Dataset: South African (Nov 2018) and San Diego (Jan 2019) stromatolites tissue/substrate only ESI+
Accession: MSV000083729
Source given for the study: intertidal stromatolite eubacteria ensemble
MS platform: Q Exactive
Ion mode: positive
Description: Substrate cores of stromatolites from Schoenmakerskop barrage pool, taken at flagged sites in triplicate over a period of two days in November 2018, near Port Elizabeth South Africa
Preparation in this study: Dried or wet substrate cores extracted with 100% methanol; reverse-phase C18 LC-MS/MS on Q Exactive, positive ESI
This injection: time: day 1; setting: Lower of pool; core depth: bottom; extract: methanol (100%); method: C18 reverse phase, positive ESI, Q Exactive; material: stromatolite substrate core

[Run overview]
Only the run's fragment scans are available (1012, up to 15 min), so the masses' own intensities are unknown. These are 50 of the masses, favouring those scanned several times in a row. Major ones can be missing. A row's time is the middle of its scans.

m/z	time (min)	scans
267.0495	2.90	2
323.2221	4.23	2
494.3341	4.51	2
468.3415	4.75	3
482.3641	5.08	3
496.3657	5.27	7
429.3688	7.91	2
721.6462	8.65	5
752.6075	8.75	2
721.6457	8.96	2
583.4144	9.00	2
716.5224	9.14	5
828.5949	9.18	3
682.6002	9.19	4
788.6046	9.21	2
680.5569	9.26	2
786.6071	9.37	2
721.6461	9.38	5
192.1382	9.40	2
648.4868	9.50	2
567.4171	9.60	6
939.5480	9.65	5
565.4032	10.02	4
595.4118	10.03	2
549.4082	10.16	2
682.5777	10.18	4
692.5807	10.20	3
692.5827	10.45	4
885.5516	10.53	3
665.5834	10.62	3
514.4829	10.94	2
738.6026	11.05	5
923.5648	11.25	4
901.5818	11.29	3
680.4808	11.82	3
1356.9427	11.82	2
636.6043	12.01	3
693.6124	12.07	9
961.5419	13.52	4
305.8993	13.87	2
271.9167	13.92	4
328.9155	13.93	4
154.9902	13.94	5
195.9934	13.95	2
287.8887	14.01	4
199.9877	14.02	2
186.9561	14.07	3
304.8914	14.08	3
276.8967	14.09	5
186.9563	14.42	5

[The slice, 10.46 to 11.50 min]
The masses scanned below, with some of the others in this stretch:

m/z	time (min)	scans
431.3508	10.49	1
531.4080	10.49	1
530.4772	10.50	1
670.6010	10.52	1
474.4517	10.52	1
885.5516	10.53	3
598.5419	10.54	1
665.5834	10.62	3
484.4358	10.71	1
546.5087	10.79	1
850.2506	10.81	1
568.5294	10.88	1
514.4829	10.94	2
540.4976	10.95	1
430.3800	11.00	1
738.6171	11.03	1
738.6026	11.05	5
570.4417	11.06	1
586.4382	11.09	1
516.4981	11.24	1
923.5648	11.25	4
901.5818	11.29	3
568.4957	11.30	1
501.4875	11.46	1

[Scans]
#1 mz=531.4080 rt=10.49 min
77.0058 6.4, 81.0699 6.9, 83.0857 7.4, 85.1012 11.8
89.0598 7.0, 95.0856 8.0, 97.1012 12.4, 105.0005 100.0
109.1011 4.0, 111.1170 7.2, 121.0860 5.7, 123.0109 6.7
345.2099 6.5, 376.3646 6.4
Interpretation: Likely formula C30H58O5S ([M+H]+, ion C30H59O5S+). (p = 0.91). Class: Carboxylic acids and derivatives.
Peak formulas, by exact mass: 77.0058 = C2H5OS+; 81.0699 = C6H9+; 83.0857 = C6H11+; 85.1012 = C6H13+; 95.0856 = C7H11+; 97.1012 = C7H13+; 105.0005 = C3H5O2S+; 109.1011 = C8H13+; 111.1170 = C8H15+; 121.0860 = C5H13O3+; 123.0109 = C3H7O3S+; 345.2099 = C18H33O4S+

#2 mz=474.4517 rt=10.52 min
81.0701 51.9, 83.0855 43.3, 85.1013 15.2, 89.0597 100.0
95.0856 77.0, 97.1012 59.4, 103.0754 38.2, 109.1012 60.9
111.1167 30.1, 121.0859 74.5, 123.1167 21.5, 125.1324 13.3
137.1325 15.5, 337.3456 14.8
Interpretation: Likely formula C28H56O4 ([M+NH4]+, ion C28H60NO4+). (p = 0.98).
Peak formulas, by exact mass: 81.0701 = C6H9+; 83.0855 = C6H11+; 85.1013 = C6H13+; 95.0856 = C7H11+; 97.1012 = C7H13+; 103.0754 = C5H11O2+; 109.1012 = C8H13+; 111.1167 = C8H15+; 121.0859 = C5H13O3+; 123.1167 = C9H15+; 125.1324 = C9H17+; 137.1325 = C10H17+

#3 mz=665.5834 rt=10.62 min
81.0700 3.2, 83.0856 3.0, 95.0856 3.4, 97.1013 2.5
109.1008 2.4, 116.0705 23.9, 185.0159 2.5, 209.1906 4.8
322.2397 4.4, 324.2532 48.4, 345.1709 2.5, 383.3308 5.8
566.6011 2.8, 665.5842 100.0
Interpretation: Ranked ion formulas (unconfirmed): C40H77N2O5+ 0.76. Under C40H77N2O5+: fragment formulas: 324.2532 C19H34NO3+, 209.1906 C14H25O+, 116.0705 C5H10NO2+, 109.1008 C8H13+, 97.1013 C7H13+, 95.0856 C7H11+, 83.0856 C6H11+, 81.0700 C6H9+.

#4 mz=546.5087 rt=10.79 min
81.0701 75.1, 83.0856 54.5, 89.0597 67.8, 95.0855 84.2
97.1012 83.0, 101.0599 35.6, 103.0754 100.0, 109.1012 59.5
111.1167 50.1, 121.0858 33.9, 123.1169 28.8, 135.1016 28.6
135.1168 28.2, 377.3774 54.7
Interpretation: Ranked ion formulas (unconfirmed): C32H68NO5+ 0.52. Top candidate: [M+NH4]+ of C32H64O5. Under C32H68NO5+: assigned product ions: 135.1168 C10H15+, 135.1016 C6H15O3+, 123.1169 C9H15+, 121.0858 C5H13O3+, 111.1167 C8H15+, 109.1012 C8H13+, 103.0754 C5H11O2+, 101.0599 C5H9O2+, 97.1012 C7H13+, 95.0855 C7H11+, 83.0856 C6H11+, 81.0701 C6H9+.

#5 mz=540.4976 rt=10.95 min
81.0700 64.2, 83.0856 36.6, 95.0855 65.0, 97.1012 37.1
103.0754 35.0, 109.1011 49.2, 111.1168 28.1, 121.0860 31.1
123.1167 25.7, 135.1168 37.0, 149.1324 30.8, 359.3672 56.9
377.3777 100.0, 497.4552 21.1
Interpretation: Ranked ion formulas (unconfirmed): C33H66NO4+ 0.72. Under C33H66NO4+: assigned product ions: 497.4552 C31H61O4+, 377.3777 C26H49O+, 149.1324 C11H17+, 135.1168 C10H15+, 123.1167 C9H15+, 121.0860 C5H13O3+, 111.1168 C8H15+, 109.1011 C8H13+, 103.0754 C5H11O2+, 97.1012 C7H13+, 95.0855 C7H11+, 83.0856 C6H11+, 81.0700 C6H9+.

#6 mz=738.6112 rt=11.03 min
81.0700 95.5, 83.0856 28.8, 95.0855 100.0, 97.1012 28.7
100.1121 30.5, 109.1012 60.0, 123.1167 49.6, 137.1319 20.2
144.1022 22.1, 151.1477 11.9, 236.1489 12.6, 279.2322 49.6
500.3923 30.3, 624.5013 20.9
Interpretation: Low-mass fragments fit 151.1477 C11H19+, 144.1022 C7H14NO2+, 137.1319 C10H17+, 123.1167 C9H15+, 109.1012 C8H13+, 100.1121 C6H14N+, 97.1012 C7H13+, 95.0855 C7H11+, 83.0856 C6H11+, 81.0700 C6H9+.

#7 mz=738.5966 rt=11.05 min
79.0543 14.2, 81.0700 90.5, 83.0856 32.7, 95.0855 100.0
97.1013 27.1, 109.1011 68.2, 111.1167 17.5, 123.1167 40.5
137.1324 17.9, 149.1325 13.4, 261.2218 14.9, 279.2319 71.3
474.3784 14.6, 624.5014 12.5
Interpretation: Low-mass fragments fit 149.1325 C11H17+, 137.1324 C10H17+, 123.1167 C9H15+, 111.1167 C8H15+, 109.1011 C8H13+, 97.1013 C7H13+, 95.0855 C7H11+, 83.0856 C6H11+, 81.0700 C6H9+, 79.0543 C6H7+.

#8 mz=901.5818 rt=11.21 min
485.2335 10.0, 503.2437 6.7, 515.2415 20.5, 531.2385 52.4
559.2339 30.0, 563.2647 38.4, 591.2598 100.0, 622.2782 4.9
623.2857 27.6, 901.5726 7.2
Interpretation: Likely formula C56H76N4O6 ([M+H]+, ion C56H77N4O6+). (p = 0.92).
Peak formulas, by exact mass: 531.2385 = C33H31N4O3+; 559.2339 = C34H31N4O4+; 563.2647 = C34H35N4O4+; 591.2598 = C35H35N4O5+; 623.2857 = C36H39N4O6+

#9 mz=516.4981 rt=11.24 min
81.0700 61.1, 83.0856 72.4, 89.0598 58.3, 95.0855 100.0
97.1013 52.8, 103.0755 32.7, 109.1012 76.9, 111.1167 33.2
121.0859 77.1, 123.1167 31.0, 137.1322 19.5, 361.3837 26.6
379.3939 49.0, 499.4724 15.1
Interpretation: Likely formula C31H62O4 ([M+NH4]+, ion C31H66NO4+). (p = 0.96).
Peak formulas, by exact mass: 81.0700 = C6H9+; 83.0856 = C6H11+; 95.0855 = C7H11+; 97.1013 = C7H13+; 103.0755 = C5H11O2+; 109.1012 = C8H13+; 111.1167 = C8H15+; 121.0859 = C5H13O3+; 123.1167 = C9H15+; 137.1322 = C10H17+; 499.4724 = C31H63O4+ (loss of NH3)

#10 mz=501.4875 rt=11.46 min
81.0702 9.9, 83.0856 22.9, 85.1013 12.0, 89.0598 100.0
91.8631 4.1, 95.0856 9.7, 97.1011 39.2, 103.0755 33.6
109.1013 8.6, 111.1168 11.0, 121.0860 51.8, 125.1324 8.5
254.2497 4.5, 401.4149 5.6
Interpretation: Ion formula C31H65O4+; adduct and structure open. (p = 0.96).
Peak formulas, by exact mass: 81.0702 = C6H9+; 83.0856 = C6H11+; 85.1013 = C6H13+; 95.0856 = C7H11+; 97.1011 = C7H13+; 103.0755 = C5H11O2+; 109.1013 = C8H13+; 111.1168 = C8H15+; 121.0860 = C5H13O3+; 125.1324 = C9H17+; 401.4149 = C29H53+

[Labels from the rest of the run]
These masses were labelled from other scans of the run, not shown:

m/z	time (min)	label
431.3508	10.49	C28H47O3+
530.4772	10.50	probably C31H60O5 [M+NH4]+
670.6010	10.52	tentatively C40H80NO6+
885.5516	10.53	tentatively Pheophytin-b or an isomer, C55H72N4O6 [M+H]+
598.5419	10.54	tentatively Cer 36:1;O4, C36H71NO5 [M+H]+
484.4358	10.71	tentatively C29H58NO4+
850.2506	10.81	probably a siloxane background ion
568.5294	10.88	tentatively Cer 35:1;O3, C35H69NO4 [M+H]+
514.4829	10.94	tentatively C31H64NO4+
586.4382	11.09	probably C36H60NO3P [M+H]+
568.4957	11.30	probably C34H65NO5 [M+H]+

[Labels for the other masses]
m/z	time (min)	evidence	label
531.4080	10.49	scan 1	probably C30H58O5S [M+H]+
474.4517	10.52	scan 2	probably C28H56O4 [M+NH4]+
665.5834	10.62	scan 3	unlabelled
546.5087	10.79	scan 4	unlabelled
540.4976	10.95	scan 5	unlabelled
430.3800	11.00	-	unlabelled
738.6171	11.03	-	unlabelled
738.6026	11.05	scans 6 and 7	unlabelled
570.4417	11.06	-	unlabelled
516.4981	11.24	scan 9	probably C31H62O4 [M+NH4]+
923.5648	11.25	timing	probably [M+Na]+ of the molecule that gives 901.5818 (C56H76N4O6)
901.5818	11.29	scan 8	probably C56H76N4O6 [M+H]+
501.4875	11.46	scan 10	C31H65O4+

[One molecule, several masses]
- At 11.29 min, 2 masses probably come from one molecule, C56H76N4O6: 901.5818 [M+H]+ and 923.5648 [M+Na]+.